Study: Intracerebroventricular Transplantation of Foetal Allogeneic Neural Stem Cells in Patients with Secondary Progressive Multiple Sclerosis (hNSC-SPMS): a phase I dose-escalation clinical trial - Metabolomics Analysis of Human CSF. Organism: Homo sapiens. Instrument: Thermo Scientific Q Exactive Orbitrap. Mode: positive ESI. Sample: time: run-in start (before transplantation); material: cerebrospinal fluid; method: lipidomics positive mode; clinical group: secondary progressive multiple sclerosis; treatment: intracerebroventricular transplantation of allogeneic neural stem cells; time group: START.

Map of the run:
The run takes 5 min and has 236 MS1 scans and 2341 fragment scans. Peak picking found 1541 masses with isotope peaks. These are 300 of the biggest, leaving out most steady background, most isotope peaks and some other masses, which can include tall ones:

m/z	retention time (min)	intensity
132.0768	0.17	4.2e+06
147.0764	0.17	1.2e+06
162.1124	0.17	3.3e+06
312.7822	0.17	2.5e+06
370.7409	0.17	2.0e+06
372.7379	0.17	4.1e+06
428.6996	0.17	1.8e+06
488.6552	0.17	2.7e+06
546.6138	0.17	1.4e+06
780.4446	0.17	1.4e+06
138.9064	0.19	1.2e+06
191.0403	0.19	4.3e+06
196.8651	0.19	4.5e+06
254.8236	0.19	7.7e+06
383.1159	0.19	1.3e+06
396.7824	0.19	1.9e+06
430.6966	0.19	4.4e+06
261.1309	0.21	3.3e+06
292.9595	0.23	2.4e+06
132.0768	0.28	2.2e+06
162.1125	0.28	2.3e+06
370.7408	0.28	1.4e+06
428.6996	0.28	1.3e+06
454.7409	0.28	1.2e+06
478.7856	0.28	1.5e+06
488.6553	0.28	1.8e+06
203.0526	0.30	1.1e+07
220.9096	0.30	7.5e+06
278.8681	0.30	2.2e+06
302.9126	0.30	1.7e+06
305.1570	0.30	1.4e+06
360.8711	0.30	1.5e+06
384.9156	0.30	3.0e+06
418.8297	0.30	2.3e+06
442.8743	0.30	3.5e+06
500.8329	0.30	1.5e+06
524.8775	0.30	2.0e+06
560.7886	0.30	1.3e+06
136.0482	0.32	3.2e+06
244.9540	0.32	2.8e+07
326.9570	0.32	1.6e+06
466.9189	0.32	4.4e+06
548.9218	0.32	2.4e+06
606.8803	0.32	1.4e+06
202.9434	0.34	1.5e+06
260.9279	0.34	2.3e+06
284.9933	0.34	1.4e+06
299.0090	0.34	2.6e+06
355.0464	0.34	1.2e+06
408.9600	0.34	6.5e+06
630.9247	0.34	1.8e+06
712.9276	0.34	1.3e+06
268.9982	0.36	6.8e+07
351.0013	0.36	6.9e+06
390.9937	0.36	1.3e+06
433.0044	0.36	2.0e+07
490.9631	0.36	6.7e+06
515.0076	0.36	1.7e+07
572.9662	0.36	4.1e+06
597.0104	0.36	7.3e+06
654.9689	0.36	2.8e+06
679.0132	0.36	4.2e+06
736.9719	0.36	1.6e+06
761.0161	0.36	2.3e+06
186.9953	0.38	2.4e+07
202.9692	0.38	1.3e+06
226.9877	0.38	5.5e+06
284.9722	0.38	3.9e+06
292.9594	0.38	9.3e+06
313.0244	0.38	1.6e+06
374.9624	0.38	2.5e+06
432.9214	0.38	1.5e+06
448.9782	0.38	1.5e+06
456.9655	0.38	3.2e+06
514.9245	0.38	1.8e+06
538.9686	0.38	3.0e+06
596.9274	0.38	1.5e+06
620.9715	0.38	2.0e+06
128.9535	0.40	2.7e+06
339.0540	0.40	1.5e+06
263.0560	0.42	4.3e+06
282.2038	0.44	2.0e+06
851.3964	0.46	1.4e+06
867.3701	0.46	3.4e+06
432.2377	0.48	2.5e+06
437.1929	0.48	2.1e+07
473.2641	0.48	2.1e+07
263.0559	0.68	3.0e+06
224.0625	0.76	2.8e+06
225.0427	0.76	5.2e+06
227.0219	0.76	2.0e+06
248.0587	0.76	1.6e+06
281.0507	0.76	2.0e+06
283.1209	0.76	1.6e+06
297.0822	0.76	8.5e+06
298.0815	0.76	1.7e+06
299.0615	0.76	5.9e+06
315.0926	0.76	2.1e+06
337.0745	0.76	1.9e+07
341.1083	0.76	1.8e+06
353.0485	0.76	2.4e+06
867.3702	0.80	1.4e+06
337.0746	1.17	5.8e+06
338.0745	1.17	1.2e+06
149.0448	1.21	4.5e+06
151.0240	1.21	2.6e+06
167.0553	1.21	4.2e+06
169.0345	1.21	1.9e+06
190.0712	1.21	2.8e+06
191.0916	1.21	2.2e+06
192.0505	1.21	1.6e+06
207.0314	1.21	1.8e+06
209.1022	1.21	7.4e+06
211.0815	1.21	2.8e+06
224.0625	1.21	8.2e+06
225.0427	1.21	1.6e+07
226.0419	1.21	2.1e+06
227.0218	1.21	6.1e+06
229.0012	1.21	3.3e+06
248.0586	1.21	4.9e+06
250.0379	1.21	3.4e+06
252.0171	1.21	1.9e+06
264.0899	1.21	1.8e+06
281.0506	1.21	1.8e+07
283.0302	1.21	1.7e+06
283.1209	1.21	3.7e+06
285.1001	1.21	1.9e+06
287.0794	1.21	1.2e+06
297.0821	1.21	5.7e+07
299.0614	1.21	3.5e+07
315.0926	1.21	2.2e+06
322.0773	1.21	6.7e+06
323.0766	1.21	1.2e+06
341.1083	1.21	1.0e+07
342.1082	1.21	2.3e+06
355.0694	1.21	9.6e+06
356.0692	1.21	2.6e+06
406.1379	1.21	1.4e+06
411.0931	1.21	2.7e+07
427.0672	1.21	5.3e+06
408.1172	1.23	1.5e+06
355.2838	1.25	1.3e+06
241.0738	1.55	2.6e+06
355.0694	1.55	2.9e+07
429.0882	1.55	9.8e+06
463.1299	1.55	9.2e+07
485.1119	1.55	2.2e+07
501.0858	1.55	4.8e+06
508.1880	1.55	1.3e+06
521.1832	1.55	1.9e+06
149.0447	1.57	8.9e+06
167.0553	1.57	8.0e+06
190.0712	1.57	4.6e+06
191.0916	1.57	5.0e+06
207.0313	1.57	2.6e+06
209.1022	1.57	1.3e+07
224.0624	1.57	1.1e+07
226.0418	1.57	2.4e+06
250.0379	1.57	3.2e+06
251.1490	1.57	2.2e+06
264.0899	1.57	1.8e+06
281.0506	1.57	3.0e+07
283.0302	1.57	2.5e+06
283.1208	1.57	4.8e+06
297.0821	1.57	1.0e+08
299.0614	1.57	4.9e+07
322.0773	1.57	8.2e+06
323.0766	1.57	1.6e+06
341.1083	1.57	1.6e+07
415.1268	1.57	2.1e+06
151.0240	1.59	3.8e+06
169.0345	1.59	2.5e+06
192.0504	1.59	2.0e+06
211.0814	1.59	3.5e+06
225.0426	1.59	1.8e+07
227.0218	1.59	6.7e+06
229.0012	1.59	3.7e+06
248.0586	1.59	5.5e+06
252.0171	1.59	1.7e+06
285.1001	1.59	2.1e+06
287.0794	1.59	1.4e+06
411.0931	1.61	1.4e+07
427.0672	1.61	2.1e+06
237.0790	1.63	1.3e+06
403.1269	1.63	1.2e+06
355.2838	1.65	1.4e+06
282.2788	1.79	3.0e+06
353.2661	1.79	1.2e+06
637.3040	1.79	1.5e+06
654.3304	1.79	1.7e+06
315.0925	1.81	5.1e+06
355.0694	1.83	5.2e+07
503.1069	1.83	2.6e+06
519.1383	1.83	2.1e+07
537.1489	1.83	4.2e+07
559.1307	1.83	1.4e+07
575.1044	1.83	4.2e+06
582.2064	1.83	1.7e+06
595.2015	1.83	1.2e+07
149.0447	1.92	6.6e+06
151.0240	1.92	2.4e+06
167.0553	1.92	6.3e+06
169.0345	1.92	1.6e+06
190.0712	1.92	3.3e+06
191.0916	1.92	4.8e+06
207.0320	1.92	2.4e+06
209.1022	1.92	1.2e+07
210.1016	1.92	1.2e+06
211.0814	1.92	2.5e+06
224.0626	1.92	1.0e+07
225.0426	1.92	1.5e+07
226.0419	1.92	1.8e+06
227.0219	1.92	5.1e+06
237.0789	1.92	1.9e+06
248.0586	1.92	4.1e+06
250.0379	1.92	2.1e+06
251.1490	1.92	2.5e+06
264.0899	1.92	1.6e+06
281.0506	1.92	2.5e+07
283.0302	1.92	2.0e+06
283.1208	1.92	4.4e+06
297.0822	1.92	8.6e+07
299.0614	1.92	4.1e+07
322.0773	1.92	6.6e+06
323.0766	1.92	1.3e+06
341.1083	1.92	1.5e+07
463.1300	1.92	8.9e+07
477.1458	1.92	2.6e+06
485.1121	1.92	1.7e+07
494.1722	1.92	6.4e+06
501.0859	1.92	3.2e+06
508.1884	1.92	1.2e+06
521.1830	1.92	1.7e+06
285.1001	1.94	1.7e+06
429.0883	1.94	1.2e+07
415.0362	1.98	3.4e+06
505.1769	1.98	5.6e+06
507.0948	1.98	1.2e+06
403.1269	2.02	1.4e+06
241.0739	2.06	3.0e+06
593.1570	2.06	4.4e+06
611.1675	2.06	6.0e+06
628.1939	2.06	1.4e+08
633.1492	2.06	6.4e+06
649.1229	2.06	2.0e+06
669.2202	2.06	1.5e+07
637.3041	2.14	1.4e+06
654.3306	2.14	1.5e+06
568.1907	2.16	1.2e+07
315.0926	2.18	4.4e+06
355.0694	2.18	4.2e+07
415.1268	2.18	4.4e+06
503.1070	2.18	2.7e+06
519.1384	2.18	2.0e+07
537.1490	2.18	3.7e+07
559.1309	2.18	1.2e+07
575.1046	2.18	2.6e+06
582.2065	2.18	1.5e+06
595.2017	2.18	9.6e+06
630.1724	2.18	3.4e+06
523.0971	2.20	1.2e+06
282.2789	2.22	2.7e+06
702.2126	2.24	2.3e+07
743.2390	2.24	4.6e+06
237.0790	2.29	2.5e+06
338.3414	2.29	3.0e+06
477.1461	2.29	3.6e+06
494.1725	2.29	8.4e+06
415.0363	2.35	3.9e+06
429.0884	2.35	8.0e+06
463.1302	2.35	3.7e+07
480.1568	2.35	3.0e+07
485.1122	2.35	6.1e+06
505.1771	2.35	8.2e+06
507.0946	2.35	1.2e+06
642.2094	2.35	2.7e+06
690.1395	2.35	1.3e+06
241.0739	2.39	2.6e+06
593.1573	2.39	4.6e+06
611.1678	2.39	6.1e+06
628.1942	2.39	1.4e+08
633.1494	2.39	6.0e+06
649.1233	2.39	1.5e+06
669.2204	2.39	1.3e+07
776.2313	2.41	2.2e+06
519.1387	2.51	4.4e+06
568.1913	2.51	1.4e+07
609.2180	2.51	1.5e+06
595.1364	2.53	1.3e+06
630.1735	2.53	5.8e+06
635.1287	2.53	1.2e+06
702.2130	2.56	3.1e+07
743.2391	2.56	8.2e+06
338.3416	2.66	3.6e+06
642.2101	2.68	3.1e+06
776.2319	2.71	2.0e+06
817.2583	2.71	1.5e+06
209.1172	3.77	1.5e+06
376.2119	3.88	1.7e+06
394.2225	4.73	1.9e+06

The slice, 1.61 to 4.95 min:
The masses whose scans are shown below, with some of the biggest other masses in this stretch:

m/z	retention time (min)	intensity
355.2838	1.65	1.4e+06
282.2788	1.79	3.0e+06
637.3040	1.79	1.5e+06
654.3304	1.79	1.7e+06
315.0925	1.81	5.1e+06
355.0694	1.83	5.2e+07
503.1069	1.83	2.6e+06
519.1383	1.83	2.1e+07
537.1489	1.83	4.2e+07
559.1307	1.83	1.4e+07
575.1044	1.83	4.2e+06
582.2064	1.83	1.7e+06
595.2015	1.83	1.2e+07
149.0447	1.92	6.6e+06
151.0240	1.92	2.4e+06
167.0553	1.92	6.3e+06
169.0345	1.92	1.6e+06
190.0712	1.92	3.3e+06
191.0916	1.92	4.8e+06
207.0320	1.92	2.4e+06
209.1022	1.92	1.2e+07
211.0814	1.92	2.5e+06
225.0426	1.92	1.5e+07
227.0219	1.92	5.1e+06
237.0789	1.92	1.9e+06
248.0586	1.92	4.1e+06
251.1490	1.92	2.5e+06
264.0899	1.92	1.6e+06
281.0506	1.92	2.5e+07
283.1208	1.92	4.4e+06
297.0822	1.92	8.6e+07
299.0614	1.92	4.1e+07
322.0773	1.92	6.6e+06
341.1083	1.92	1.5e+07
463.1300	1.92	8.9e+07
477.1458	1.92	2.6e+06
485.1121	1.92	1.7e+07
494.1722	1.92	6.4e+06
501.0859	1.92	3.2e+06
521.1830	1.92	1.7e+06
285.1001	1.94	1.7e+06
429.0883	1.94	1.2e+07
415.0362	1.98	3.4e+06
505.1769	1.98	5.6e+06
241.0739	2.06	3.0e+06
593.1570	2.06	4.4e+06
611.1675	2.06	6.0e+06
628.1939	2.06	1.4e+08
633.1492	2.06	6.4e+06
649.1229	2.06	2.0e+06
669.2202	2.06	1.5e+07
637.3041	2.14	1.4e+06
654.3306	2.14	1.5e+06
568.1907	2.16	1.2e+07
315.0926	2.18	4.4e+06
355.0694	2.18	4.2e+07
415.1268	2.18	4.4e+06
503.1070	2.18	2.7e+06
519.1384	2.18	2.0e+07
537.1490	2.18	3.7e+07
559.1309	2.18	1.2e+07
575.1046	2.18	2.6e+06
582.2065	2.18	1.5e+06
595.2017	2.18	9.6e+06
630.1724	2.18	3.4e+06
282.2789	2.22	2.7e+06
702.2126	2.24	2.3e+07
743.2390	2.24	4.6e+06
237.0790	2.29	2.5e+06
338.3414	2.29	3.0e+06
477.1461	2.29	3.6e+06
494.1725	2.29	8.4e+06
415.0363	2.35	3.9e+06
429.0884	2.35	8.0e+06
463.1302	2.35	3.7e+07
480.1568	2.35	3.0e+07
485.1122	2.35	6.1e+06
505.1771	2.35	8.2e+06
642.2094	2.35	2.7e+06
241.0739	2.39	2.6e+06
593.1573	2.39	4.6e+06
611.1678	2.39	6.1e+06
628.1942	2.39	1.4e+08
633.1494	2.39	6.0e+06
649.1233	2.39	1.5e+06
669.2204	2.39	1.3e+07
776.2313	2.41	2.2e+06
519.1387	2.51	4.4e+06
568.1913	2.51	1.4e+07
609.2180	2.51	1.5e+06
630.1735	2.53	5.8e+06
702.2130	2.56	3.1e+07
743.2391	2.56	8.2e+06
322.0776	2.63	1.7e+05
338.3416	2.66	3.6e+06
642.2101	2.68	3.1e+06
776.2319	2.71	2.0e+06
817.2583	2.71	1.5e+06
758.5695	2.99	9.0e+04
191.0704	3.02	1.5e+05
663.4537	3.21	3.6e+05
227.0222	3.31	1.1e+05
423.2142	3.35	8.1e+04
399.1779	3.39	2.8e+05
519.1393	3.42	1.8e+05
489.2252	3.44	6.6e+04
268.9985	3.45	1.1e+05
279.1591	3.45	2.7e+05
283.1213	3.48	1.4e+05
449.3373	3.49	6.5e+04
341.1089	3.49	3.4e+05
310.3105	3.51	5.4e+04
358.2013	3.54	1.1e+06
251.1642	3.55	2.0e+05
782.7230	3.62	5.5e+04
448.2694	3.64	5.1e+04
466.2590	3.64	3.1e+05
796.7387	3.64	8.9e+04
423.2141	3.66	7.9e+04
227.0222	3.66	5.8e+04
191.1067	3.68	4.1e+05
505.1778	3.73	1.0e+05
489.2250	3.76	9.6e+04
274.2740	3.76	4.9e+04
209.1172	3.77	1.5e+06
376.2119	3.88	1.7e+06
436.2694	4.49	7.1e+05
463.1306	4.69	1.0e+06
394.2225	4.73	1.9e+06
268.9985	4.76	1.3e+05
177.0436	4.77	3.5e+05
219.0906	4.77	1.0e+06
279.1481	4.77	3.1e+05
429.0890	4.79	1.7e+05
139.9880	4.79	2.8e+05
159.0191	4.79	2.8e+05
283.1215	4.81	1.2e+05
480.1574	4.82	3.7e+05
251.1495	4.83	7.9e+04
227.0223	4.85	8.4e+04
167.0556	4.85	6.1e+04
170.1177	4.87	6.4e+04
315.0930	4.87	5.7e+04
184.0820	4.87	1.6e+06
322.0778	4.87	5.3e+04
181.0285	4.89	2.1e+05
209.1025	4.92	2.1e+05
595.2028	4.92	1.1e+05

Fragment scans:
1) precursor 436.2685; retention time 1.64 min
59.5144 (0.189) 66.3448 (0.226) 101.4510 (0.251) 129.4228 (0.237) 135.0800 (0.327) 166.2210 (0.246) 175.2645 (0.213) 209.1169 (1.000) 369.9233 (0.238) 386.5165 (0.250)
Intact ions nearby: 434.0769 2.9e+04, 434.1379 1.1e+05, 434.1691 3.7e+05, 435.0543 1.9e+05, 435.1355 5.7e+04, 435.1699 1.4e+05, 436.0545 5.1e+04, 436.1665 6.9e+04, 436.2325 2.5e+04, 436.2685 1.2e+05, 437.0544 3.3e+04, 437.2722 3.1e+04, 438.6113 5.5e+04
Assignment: Composition C24H38NO6+; not identified further. A better scan would help confirm this. Some main peaks are unassigned, so the spectrum may be mixed. The spectrum may be mixed.

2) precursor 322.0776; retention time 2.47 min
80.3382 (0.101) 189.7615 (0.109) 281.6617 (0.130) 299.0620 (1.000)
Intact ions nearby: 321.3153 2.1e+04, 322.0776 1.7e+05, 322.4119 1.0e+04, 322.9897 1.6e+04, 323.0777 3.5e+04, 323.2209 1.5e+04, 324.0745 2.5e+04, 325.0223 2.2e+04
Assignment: Reads as siloxane background ion. A better scan would help confirm this.

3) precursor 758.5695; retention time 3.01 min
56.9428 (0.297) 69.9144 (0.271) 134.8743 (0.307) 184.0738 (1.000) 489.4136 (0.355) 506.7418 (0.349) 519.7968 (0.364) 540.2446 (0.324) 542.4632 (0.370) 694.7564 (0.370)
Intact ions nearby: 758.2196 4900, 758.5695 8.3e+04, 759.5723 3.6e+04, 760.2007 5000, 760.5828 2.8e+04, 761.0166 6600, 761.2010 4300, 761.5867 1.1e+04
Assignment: PC 34:2, C42H80NO8P, [M+H]+; phosphatidylcholine by its class-specific fragments.
Peak formulas, by exact mass:
- m/z 184.0738 C5H15NO4P+

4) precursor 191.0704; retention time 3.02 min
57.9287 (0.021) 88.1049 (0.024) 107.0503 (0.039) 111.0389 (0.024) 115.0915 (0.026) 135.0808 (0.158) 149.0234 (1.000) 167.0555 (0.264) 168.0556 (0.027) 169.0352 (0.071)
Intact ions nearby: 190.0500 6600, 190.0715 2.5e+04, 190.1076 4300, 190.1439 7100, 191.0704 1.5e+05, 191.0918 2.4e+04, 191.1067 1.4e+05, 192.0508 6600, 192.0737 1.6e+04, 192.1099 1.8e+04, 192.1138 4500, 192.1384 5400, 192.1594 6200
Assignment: Ion formula probably C11H11O3+. The call may need more than this one scan. The spectrum may be mixed.
Chance of each structure for C11H12O4 [M+H-H2O]+:
- 2-propoxycarbonylbenzoic acid, CCCOC(=O)c1ccccc1C(=O)O (25%)
- none of these (75%)
Peak formulas, by exact mass:
- m/z 135.0808 C9H11O+ loss of C2O2
- m/z 149.0234 C8H5O3+ loss of C3H6

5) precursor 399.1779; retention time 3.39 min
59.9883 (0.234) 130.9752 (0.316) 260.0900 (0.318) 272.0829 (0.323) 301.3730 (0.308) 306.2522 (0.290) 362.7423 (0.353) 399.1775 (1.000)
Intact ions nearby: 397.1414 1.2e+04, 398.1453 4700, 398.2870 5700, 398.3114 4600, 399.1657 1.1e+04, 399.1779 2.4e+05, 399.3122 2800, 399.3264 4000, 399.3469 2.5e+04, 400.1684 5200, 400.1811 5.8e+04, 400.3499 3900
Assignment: Ion formula probably C21H28NaO6+. Another ion of the same compound would help confirm this. Some main peaks are unassigned, so the spectrum may be mixed.

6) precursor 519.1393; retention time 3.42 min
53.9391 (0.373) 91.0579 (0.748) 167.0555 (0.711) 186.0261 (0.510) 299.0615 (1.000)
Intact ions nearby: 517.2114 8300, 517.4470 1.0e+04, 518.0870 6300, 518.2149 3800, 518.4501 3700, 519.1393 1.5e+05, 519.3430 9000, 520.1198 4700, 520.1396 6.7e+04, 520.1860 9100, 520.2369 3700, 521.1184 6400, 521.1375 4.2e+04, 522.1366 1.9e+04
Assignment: Reads as siloxane background ion. A better scan would help confirm this.

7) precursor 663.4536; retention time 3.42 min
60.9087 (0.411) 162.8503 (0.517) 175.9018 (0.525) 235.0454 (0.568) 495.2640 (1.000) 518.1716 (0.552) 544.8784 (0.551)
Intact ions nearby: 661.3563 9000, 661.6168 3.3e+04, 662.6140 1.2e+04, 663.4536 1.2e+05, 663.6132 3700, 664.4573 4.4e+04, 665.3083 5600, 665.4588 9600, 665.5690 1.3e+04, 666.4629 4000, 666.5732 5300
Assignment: Composition C42H64O4P+; not identified further. A better scan would help confirm this. Some main peaks are unassigned, so the spectrum may be mixed.

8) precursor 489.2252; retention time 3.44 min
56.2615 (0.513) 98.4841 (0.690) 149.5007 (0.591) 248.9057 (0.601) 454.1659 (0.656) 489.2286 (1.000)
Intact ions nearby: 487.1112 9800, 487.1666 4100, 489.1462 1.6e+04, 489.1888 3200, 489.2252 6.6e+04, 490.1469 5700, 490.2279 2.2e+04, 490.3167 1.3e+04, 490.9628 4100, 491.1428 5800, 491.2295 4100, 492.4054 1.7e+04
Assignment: Composition C28H34NaO6+; not identified further. Another ion of the same compound would help confirm this. Some main peaks are unassigned, so the spectrum may be mixed.

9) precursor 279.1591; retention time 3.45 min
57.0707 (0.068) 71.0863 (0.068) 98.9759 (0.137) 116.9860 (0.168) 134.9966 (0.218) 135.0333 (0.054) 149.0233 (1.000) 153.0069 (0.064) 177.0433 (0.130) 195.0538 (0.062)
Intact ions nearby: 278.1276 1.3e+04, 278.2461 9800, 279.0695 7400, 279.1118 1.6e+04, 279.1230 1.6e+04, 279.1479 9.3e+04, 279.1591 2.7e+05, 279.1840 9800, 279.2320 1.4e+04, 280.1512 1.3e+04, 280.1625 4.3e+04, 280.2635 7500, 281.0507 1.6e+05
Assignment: [M+H]+ of C16H22O4; best candidate, uncertain: MEHP, CCCCC(CC)COC(=O)c1ccccc1C(=O)O.
Chance of each structure for C16H22O4 [M+H]+:
- MEHP, CCCCC(CC)COC(=O)c1ccccc1C(=O)O (54%)
- Dibutyl phthalate, CCCCOC(=O)c1ccccc1C(=O)OCCCC (8%)
- Octyl hydrogen phthalate, CCCCCCCCOC(=O)c1ccccc1C(=O)O (6%)
- Diisobutyl phthalate, CC(C)COC(=O)c1ccccc1C(=O)OCC(C)C (4%)
- none of these (28%)
Peak formulas, by exact mass:
- m/z 57.0707 C4H9+
- m/z 71.0863 C5H11+
- m/z 149.0233 C8H5O3+ loss of C8H18O

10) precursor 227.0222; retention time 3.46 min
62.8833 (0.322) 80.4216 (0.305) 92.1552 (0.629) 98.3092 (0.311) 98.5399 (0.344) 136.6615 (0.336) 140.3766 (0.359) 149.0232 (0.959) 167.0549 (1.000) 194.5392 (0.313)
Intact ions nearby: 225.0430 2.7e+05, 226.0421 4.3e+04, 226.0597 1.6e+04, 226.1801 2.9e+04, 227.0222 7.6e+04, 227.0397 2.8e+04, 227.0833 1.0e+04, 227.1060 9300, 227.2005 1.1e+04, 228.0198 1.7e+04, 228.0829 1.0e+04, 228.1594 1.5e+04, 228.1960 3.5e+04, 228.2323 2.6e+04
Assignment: Reads as siloxane background ion. The spectrum may be mixed.

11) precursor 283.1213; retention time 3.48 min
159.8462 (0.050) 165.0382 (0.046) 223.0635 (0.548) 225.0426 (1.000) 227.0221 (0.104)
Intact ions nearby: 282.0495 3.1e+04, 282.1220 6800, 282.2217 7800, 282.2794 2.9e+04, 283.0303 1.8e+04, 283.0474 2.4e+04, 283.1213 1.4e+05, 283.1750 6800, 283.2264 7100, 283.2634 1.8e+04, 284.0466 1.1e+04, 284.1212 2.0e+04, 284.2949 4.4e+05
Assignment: Reads as siloxane background ion.

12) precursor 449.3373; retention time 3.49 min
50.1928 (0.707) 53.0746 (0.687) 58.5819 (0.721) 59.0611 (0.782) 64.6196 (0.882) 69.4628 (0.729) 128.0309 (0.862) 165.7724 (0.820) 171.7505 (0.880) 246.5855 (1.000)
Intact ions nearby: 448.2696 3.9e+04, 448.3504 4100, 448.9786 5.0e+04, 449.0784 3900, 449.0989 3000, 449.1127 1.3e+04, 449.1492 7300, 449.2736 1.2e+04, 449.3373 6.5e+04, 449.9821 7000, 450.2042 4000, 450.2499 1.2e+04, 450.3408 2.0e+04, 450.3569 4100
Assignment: Ion formula probably C26H45N2O4+. A better scan would help confirm this. Some main peaks are unassigned, so the spectrum may be mixed. The spectrum may be mixed.

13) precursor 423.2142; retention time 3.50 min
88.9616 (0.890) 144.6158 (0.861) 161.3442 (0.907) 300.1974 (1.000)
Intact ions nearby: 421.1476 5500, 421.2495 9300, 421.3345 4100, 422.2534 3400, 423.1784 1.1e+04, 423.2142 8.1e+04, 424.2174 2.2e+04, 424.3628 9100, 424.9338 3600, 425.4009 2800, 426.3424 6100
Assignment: Composition C24H32NaO5+; not identified further. Another ion of the same compound would help confirm this. Some main peaks are unassigned, so the spectrum may be mixed.

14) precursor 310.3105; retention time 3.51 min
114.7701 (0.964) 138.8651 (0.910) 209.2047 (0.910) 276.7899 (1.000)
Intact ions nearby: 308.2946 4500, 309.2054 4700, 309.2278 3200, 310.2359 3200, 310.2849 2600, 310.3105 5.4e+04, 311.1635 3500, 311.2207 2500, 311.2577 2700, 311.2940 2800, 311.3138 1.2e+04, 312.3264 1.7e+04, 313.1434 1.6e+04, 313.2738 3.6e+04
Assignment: Ion formula probably C20H40NO+. Some main peaks are unassigned, so the spectrum may be mixed.

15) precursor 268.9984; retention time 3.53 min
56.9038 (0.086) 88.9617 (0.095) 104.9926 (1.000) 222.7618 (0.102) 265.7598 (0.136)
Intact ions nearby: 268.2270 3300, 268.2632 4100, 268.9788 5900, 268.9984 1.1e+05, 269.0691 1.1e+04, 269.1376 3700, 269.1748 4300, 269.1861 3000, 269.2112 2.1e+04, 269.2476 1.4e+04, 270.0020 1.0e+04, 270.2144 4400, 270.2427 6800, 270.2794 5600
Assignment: Likely salt cluster ion: C6H9O6Na4+. A better scan would help confirm this.

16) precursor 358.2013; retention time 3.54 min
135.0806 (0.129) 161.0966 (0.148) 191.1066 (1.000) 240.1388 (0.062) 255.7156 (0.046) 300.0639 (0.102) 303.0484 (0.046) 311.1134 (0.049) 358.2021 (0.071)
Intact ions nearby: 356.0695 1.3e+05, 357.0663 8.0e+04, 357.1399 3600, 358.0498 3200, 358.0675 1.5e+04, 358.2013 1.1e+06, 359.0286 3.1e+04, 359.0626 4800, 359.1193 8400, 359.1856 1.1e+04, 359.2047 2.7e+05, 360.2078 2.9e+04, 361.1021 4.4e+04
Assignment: [M+NH4]+ of C21H24O4, probably Bisphenol A diglycidyl ether, CC(C)(c1ccc(OCC2CO2)cc1)c1ccc(OCC2CO2)cc1.
Chance of each structure for C21H24O4 [M+NH4]+:
- Bisphenol A diglycidyl ether, CC(C)(c1ccc(OCC2CO2)cc1)c1ccc(OCC2CO2)cc1 (88%)
- none of these (12%)
Peak formulas, by exact mass:
- m/z 135.0806 C9H11O+
- m/z 161.0966 C11H13O+ loss of C10H15NO3
- m/z 191.1066 C12H15O2+ (*C(C)(C)c1ccc(OCC2CO2)cc1)
- m/z 240.1388 C16H18NO+ loss of C5H10O3
- m/z 358.2021 precursor

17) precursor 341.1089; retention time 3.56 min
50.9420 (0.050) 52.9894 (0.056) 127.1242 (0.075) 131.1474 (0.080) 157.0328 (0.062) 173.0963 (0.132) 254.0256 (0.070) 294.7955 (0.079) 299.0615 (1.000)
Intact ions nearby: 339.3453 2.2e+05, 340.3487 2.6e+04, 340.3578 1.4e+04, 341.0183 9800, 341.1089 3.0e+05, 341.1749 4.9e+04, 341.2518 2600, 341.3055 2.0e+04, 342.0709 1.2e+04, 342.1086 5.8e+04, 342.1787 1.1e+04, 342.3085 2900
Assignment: Reads as siloxane background ion. A better scan would help confirm this.

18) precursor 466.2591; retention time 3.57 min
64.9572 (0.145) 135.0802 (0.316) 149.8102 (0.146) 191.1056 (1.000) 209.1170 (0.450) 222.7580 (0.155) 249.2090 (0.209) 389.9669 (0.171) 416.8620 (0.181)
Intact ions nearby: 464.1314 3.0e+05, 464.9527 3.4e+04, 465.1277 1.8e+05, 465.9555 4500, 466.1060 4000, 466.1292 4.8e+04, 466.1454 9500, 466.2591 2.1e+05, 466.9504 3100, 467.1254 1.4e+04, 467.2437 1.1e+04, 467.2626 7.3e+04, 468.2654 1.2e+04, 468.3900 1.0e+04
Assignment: Composition C28H36NO5+; not identified further. A better scan would help confirm this.

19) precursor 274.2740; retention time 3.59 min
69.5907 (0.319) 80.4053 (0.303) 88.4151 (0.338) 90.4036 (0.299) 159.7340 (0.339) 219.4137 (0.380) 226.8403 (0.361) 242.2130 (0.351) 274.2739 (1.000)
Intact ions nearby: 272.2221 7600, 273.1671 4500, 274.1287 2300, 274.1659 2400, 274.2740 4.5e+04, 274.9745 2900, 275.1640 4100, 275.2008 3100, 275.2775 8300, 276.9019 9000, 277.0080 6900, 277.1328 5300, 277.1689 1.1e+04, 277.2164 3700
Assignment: Ion formula probably C16H36NO2+. A better scan would help confirm this. Some main peaks are unassigned, so the spectrum may be mixed.

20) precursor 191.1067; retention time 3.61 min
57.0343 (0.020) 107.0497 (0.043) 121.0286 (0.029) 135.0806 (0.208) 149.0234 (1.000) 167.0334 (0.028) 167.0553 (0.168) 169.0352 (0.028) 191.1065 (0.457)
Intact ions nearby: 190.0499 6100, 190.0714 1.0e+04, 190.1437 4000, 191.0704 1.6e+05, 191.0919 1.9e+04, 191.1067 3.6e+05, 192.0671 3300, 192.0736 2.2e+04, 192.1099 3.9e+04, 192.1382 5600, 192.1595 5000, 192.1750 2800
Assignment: Composition C12H15O2+; not identified further. Another ion of the same compound would help confirm this. Some main peaks are unassigned, so the spectrum may be mixed.

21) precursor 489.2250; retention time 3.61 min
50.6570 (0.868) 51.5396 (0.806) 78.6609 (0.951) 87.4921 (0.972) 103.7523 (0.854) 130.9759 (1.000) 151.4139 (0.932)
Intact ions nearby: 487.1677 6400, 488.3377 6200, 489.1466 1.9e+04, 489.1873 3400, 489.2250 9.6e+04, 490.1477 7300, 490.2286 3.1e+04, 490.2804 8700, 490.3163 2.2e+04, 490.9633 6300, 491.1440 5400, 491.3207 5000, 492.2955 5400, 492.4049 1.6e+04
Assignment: Composition C28H34NaO6+; not identified further. Another ion of the same compound would help confirm this. Some main peaks are unassigned, so the spectrum may be mixed.

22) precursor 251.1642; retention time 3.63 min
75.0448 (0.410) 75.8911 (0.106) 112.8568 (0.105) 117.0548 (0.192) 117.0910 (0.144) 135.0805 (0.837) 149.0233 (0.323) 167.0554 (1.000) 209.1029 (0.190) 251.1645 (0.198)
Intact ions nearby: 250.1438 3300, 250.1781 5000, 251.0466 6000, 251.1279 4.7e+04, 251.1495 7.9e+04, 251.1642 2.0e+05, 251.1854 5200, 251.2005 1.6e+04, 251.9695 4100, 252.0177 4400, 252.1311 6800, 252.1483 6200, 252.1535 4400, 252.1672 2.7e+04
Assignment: Ion formula probably C15H23O3+.

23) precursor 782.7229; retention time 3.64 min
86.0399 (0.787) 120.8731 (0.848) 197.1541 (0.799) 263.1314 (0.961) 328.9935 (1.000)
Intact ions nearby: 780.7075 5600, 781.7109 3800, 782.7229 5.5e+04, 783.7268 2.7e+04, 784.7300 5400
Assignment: Ion formula probably C48H96NO6+.

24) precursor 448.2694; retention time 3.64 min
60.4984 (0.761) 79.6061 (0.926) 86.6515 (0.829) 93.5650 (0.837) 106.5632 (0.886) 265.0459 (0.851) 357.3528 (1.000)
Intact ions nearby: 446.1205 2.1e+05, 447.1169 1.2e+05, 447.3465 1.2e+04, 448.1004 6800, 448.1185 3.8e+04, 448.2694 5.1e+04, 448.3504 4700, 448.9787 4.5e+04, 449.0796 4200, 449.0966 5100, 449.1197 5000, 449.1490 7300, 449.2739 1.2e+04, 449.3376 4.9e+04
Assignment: Ion formula probably C25H38NO6+. A better scan would help confirm this. Some main peaks are unassigned, so the spectrum may be mixed.

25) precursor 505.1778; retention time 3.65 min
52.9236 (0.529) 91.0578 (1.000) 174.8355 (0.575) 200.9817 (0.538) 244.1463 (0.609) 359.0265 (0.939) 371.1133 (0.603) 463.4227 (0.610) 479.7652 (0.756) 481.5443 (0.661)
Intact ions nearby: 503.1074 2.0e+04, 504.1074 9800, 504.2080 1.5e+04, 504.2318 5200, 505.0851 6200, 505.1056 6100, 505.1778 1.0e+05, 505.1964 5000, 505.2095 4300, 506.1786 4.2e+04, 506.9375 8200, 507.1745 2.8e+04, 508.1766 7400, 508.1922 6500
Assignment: Reads as siloxane background ion. A better scan would help confirm this.

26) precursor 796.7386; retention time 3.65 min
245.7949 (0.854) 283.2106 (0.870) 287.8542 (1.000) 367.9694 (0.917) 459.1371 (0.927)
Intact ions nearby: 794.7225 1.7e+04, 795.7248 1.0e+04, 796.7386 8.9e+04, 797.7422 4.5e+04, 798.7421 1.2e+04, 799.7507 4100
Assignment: Ion formula probably C49H98NO6+. Some main peaks are unassigned, so the spectrum may be mixed.

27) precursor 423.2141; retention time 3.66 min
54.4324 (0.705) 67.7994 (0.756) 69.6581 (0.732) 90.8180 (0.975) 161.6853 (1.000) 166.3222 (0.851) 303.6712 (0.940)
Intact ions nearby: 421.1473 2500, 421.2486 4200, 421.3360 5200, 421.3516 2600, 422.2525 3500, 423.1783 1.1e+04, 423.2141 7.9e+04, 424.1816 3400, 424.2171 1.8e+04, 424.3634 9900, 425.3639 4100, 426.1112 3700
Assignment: Composition C24H32NaO5+; not identified further. Another ion of the same compound would help confirm this. Some main peaks are unassigned, so the spectrum may be mixed.

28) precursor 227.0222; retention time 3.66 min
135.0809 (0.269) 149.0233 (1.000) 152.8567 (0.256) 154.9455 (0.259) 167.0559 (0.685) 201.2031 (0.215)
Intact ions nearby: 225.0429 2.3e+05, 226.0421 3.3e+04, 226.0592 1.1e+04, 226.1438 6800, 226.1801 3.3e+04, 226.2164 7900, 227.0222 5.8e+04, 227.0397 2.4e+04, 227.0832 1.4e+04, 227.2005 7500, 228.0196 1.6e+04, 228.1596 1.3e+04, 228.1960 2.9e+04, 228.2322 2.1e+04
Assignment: Reads as siloxane background ion. A better scan would help confirm this. The spectrum may be mixed.

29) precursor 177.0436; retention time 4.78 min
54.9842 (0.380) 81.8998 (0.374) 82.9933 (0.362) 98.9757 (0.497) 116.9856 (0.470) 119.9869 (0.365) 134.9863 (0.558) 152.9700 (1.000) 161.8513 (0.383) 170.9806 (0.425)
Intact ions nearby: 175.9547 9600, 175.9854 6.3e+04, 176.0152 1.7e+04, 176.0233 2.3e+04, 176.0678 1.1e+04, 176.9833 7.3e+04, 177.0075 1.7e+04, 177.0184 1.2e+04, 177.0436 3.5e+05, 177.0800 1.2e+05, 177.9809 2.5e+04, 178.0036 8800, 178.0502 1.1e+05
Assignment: Likely calcium adduct ion: CaC5H13O4+. A better scan would help confirm this.

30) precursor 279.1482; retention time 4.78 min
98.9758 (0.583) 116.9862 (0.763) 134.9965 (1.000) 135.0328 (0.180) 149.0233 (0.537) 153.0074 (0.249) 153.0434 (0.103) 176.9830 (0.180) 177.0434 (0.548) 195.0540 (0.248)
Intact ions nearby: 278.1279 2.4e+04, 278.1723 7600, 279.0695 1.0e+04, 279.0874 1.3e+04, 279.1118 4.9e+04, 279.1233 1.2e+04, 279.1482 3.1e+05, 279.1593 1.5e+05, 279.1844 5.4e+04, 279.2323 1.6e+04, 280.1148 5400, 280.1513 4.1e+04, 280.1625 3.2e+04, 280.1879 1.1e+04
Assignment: Likely calcium adduct ion: CaC11H27O5+. The spectrum may be mixed.

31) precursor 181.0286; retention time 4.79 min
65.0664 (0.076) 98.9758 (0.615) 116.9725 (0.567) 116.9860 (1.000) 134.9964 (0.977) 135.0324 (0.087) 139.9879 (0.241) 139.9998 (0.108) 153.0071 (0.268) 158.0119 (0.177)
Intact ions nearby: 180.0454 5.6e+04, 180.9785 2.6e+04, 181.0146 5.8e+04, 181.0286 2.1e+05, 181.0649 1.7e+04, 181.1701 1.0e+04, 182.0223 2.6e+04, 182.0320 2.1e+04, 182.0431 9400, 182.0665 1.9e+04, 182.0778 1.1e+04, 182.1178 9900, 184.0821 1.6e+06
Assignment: Reads as inorganic or metal-containing ion.

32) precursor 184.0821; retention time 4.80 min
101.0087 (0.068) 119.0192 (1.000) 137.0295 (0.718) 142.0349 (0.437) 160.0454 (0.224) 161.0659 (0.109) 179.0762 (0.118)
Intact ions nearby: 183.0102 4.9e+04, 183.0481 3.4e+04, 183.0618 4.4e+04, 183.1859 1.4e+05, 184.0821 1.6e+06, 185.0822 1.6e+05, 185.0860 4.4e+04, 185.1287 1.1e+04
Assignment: Likely magnesium adduct ion: MgC7H14NO3+.

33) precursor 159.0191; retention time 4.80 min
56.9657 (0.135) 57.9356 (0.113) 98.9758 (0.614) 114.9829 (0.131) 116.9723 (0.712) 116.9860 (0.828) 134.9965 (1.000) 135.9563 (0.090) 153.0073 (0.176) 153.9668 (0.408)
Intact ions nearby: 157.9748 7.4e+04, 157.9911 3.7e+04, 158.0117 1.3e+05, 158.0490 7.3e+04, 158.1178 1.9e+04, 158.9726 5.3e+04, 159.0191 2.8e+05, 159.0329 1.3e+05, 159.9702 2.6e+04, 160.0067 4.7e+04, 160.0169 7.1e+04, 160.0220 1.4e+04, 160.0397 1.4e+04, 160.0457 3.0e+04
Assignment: Reads as inorganic or metal-containing ion.

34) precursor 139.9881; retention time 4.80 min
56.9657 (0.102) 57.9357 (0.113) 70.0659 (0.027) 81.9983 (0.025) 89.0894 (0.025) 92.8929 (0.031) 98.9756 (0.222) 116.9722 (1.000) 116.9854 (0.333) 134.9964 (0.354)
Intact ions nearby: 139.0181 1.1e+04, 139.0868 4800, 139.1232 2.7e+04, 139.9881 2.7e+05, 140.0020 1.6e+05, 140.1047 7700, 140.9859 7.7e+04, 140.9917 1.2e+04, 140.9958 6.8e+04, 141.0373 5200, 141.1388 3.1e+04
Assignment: Reads as inorganic or metal-containing ion.

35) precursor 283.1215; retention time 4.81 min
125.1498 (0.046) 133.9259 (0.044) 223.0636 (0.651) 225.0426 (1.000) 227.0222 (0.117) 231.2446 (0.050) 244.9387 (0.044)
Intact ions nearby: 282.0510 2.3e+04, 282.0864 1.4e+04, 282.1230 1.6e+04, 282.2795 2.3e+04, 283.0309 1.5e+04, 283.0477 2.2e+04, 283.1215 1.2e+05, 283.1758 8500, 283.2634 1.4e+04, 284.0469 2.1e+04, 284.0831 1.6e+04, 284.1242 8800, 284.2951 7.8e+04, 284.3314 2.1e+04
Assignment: Reads as siloxane background ion.

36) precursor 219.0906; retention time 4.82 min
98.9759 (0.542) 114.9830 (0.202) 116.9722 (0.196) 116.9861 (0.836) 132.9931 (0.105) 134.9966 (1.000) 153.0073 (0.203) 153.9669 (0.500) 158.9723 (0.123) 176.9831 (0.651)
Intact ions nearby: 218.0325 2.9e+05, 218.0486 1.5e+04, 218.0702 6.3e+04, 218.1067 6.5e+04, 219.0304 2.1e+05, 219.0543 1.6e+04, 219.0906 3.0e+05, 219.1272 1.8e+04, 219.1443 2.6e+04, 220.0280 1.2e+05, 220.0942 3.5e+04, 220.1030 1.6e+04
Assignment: Likely calcium adduct ion: CaC8H19O4+. The spectrum may be mixed.

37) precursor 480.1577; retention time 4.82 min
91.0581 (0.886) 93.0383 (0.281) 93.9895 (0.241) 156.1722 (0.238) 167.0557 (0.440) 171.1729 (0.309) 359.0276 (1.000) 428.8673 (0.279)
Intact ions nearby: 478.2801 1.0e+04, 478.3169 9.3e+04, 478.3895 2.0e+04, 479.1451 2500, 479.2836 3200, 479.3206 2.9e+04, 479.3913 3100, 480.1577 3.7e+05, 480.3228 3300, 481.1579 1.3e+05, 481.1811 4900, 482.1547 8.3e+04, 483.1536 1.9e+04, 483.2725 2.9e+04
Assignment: Reads as siloxane background ion.

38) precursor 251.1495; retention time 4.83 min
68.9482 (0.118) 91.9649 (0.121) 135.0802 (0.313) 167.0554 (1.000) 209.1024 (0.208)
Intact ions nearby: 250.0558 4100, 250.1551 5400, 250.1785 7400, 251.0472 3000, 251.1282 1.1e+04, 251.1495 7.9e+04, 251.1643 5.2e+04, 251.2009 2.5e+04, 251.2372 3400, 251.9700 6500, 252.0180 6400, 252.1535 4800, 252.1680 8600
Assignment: Reads as siloxane background ion. A better scan would help confirm this. The spectrum may be mixed.

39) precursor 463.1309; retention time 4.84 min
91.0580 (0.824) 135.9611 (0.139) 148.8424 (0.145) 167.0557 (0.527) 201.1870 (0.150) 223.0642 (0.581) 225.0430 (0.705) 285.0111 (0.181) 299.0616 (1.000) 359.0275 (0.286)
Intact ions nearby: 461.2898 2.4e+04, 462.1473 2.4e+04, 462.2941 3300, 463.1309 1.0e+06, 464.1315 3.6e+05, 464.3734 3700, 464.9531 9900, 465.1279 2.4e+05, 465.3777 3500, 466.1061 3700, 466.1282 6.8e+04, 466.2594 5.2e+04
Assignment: Reads as siloxane background ion.

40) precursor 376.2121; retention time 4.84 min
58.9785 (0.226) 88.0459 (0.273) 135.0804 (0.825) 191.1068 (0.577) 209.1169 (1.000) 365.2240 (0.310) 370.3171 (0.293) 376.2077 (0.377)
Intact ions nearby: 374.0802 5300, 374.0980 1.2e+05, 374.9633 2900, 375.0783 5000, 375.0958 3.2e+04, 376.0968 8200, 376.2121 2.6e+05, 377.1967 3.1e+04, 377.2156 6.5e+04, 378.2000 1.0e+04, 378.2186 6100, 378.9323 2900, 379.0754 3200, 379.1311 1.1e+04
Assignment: Composition C21H30NO5+; not identified further. A better scan would help confirm this.

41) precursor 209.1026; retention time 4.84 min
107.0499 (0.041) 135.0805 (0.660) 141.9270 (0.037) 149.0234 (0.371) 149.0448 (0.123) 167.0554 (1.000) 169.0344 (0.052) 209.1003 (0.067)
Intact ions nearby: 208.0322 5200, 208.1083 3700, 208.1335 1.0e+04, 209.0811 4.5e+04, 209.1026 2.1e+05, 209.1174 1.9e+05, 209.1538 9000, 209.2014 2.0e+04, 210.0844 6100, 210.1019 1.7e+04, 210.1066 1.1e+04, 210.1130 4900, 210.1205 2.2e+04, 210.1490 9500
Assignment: Ion formula probably C8H17O6+. The spectrum may be mixed.
Chance of each structure for C8H16O6 [M+H]+:
- propan-2-yl (2S,3R,4R)-2,3,4,5-tetrahydroxypentanoate, CC(C)OC(=O)C(O)C(O)C(O)CO (19%)
- none of these (81%)
Peak formulas, by exact mass:
- m/z 107.0499 C7H7O+
- m/z 149.0448 C5H9O5+ loss of C3H8O
- m/z 167.0554 C5H11O6+ loss of C3H6
- m/z 209.1003 precursor

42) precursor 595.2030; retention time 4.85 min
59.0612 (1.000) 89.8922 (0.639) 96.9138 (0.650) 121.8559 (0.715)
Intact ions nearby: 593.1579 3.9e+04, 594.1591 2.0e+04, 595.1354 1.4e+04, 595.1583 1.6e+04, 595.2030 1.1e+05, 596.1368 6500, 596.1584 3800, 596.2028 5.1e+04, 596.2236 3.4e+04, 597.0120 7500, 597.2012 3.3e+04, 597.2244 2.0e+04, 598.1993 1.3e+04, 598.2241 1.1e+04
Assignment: Ion formula probably C28H28N8NaO6+. Some main peaks are unassigned, so the spectrum may be mixed.

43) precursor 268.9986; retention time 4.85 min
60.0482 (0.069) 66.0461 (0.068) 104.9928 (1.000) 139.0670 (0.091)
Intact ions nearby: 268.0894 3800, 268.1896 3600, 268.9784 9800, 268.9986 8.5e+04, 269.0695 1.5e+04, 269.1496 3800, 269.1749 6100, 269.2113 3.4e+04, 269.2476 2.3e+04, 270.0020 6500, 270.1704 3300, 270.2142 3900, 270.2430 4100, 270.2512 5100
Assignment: Likely salt cluster ion: C6H9O6Na4+. A better scan would help confirm this. The spectrum may be mixed.

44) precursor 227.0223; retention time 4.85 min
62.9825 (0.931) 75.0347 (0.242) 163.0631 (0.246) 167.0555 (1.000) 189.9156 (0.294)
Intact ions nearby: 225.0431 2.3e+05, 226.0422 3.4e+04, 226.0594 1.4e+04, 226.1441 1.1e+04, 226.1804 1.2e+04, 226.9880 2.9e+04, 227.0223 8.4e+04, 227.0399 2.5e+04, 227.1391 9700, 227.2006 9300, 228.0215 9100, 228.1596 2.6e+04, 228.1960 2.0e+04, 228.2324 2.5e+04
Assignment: Reads as siloxane background ion. A better scan would help confirm this. The spectrum may be mixed.

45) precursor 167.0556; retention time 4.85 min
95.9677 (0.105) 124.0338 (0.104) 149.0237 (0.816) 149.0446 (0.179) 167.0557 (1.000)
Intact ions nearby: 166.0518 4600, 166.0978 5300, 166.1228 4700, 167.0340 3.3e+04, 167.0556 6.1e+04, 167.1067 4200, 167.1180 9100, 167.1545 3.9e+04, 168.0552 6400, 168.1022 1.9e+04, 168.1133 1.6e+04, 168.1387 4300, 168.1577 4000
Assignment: Ion formula probably C5H11O6+. The spectrum may be mixed.

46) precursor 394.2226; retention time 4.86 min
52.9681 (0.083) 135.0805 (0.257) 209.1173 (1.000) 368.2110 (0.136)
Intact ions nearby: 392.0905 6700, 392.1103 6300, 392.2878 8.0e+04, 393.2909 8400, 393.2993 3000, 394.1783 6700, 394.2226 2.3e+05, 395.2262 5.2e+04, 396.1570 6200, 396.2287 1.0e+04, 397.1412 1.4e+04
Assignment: [M+NH4]+ of C21H28O6; probably Bisphenol A bis(2,3-dihydroxypropyl) ether, CC(C)(c1ccc(OCC(O)CO)cc1)c1ccc(OCC(O)CO)cc1 or a near isomer.
Chance of each structure for C21H28O6 [M+NH4]+:
- Bisphenol A bis(2,3-dihydroxypropyl) ether, CC(C)(c1ccc(OCC(O)CO)cc1)c1ccc(OCC(O)CO)cc1 (48%)
- none of these (52%)
Peak formulas, by exact mass:
- m/z 135.0805 C9H11O+
- m/z 209.1173 C12H17O3+ loss of C9H15NO3

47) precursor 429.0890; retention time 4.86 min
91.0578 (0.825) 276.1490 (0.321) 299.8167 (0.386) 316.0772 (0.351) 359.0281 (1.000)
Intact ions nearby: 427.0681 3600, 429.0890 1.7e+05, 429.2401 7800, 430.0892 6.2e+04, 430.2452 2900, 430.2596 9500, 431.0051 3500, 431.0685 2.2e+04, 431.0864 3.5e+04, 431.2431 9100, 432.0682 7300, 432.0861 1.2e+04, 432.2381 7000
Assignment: Reads as siloxane background ion. A better scan would help confirm this.

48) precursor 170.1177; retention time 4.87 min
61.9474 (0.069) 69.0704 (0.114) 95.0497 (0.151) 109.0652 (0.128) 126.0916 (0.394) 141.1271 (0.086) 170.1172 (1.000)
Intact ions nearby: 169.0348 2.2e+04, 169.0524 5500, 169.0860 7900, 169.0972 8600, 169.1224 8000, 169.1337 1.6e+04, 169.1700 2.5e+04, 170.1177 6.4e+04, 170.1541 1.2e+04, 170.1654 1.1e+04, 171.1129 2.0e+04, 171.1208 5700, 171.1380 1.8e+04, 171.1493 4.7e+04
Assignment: Ion C9H16NO2+, likely [M+H]+ of C9H15NO2; structure open.
Peak formulas, by exact mass:
- m/z 69.0704 C5H9+ loss of C4H7NO2
- m/z 95.0497 C6H7O+ loss of C3H9NO
- m/z 109.0652 C7H9O+ loss of C2H7NO
- m/z 126.0916 C7H12NO+ loss of C2H4O
- m/z 170.1172 precursor

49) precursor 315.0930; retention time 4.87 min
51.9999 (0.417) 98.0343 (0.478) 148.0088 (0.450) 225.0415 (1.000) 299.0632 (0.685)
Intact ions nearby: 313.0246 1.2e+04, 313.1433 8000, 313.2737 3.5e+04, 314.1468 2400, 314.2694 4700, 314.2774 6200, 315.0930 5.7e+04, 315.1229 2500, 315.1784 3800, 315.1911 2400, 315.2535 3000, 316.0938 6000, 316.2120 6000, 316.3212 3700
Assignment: Reads as siloxane background ion. A better scan would help confirm this.

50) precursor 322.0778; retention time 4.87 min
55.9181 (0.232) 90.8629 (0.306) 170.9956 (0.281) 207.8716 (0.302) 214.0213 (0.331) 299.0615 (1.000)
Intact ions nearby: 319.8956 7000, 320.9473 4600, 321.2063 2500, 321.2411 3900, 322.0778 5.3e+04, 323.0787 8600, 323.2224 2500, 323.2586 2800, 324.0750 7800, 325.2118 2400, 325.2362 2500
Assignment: Reads as siloxane background ion. A better scan would help confirm this.

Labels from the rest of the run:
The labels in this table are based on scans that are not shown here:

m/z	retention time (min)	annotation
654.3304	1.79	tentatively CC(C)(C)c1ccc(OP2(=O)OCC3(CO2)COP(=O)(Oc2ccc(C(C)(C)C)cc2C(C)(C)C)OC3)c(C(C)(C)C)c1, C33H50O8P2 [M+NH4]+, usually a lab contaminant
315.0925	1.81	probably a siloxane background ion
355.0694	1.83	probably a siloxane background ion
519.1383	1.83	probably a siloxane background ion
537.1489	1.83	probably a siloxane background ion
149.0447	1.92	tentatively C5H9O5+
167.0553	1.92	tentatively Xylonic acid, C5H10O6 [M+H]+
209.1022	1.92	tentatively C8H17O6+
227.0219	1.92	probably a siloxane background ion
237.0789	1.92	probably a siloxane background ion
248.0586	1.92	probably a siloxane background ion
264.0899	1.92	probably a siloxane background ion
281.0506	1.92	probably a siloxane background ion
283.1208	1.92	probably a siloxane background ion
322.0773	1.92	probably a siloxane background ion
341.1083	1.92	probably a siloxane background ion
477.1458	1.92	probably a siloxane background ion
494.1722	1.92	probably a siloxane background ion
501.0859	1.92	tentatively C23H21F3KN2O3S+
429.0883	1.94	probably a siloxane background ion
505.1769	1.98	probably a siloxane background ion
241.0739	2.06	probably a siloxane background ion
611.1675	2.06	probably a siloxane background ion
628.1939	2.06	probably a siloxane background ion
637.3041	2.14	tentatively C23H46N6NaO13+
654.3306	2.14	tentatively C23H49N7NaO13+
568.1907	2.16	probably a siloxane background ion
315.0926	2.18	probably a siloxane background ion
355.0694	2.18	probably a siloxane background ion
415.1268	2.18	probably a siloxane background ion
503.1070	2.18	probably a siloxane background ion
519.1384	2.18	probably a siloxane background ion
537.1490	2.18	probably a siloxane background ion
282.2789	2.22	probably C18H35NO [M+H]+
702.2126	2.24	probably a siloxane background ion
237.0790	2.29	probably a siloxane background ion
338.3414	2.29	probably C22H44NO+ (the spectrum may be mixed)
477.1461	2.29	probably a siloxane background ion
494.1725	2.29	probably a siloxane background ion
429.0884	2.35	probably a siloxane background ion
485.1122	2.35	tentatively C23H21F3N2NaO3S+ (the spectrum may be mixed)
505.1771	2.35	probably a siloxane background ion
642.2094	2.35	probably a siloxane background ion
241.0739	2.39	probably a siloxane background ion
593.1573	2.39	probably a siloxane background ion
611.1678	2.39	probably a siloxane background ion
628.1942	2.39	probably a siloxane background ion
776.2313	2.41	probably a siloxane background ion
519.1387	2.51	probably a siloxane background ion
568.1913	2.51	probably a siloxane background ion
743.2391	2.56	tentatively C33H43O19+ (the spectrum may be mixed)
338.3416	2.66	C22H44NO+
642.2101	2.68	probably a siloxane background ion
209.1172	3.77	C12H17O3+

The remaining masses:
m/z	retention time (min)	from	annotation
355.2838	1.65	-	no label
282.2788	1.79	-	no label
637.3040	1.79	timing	probably [M+H]+ of the molecule that gives 654.3304 (C33H50O8P2), usually a lab contaminant
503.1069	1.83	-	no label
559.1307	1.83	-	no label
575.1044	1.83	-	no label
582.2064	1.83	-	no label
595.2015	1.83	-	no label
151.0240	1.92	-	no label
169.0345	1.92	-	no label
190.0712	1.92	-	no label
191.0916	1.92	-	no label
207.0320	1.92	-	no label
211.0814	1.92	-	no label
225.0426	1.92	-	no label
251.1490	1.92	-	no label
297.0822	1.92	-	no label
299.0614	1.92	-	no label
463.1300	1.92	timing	probably [M+H]+ of the molecule that gives 501.0859 (tentatively C23H21F3N2O3S)
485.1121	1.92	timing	probably [M+Na]+ of the molecule that gives 501.0859 (tentatively C23H21F3N2O3S)
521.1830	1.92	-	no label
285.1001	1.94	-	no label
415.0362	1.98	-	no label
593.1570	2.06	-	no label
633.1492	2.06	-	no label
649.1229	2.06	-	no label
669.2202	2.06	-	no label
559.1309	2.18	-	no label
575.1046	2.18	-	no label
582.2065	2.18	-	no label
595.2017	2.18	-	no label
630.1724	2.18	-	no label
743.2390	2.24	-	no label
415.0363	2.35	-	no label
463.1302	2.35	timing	probably [M+H]+ of the molecule that gives 485.1122 (tentatively C23H21F3N2O3S)
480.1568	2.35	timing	probably [M+NH4]+ of the molecule that gives 485.1122 (tentatively C23H21F3N2O3S)
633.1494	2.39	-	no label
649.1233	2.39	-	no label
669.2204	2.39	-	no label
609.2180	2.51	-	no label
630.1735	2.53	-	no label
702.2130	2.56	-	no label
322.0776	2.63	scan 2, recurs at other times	probably a siloxane background ion (perhaps background, or a peak's tail)
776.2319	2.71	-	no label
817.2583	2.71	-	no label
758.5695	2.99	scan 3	PC 34:2, C42H80NO8P [M+H]+
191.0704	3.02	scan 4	tentatively C11H11O3+ (the spectrum may be mixed)
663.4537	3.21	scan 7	probably C42H64O4P+ (the spectrum may be mixed)
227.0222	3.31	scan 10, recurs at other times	probably a siloxane background ion (perhaps background, or a peak's tail)
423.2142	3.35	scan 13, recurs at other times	probably C24H32NaO5+ (the spectrum may be mixed) (perhaps background, or a peak's tail)
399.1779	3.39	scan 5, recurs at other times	tentatively C21H28NaO6+ (the spectrum may be mixed) (perhaps background, or a peak's tail)
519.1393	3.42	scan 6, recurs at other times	probably a siloxane background ion (perhaps background, or a peak's tail)
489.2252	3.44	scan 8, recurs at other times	probably C28H34NaO6+ (the spectrum may be mixed) (perhaps background, or a peak's tail)
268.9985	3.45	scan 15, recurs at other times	probably a salt cluster ion (perhaps background, or a peak's tail)
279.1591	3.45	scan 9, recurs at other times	tentatively MEHP, C16H22O4 [M+H]+, usually a lab contaminant (perhaps background, or a peak's tail)
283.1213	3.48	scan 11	probably a siloxane background ion
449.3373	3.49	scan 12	tentatively C26H45N2O4+ (the spectrum may be mixed)
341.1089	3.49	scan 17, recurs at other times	probably a siloxane background ion (perhaps background, or a peak's tail)
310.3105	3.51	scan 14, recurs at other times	tentatively C20H40NO+ (the spectrum may be mixed) (perhaps background, or a peak's tail)
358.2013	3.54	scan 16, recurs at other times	likely Bisphenol A diglycidyl ether, C21H24O4 [M+NH4]+, usually a lab contaminant (perhaps background, or a peak's tail)
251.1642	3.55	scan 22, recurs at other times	tentatively C15H23O3+ (perhaps background, or a peak's tail)
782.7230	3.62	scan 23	tentatively C48H96NO6+
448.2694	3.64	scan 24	tentatively C25H38NO6+ (the spectrum may be mixed)
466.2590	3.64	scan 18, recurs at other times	probably C28H36NO5+ (perhaps background, or a peak's tail)
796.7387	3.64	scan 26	tentatively C49H98NO6+ (the spectrum may be mixed)
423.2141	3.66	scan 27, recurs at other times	probably C24H32NaO5+ (the spectrum may be mixed) (perhaps background, or a peak's tail)
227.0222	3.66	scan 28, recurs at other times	probably a siloxane background ion (perhaps background, or a peak's tail)
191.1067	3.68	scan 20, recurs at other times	probably C12H15O2+ (the spectrum may be mixed) (perhaps background, or a peak's tail)
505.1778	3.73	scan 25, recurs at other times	probably a siloxane background ion (perhaps background, or a peak's tail)
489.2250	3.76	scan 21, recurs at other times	probably C28H34NaO6+ (the spectrum may be mixed) (perhaps background, or a peak's tail)
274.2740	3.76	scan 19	tentatively C16H36NO2+ (the spectrum may be mixed)
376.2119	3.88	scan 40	probably C21H30NO5+
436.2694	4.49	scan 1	probably C24H38NO6+ (the spectrum may be mixed)
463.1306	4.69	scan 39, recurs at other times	probably a siloxane background ion (perhaps background, or a peak's tail)
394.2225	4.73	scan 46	likely Bisphenol A bis(2,3-dihydroxypropyl) ether or an isomer, C21H28O6 [M+NH4]+, usually a lab contaminant
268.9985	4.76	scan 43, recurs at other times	probably a salt cluster ion (perhaps background, or a peak's tail)
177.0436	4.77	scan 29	probably a calcium adduct ion
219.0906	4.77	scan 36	probably a calcium adduct ion
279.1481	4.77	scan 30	probably a calcium adduct ion
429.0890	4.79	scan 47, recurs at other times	probably a siloxane background ion (perhaps background, or a peak's tail)
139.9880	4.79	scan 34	probably an inorganic or metal-containing ion
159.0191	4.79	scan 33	probably an inorganic or metal-containing ion
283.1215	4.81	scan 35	probably a siloxane background ion
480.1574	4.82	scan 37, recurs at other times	probably a siloxane background ion (perhaps background, or a peak's tail)
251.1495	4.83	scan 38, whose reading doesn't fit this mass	no label
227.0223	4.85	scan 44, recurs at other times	probably a siloxane background ion (perhaps background, or a peak's tail)
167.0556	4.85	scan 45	tentatively C5H11O6+ (the spectrum may be mixed)
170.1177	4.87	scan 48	probably C9H15NO2 [M+H]+
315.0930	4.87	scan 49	probably a siloxane background ion
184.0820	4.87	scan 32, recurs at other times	probably a magnesium adduct ion (perhaps background, or a peak's tail)
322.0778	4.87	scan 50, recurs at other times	probably a siloxane background ion (perhaps background, or a peak's tail)
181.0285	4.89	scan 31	probably an inorganic or metal-containing ion
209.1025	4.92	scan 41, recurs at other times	tentatively C8H17O6+ (the spectrum may be mixed) (perhaps background, or a peak's tail)
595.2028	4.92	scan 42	tentatively C28H28N8NaO6+ (the spectrum may be mixed)

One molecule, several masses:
- At 1.79 min, 2 masses probably come from one molecule, tentatively CC(C)(C)c1ccc(OP2(=O)OCC3(CO2)COP(=O)(Oc2ccc(C(C)(C)C)cc2C(C)(C)C)OC3)c(C(C)(C)C)c1 (C33H50O8P2), usually a lab contaminant: 654.3304 [M+NH4]+ and 637.3040 [M+H]+.
- At 1.92 min, 3 masses probably come from one molecule, C23H21F3N2O3S: 501.0859 [M+K]+, 463.1300 [M+H]+ and 485.1121 [M+Na]+.
- At 2.35 min, 3 masses probably come from one molecule, C23H21F3N2O3S: 485.1122 [M+Na]+, 463.1302 [M+H]+ and 480.1568 [M+NH4]+.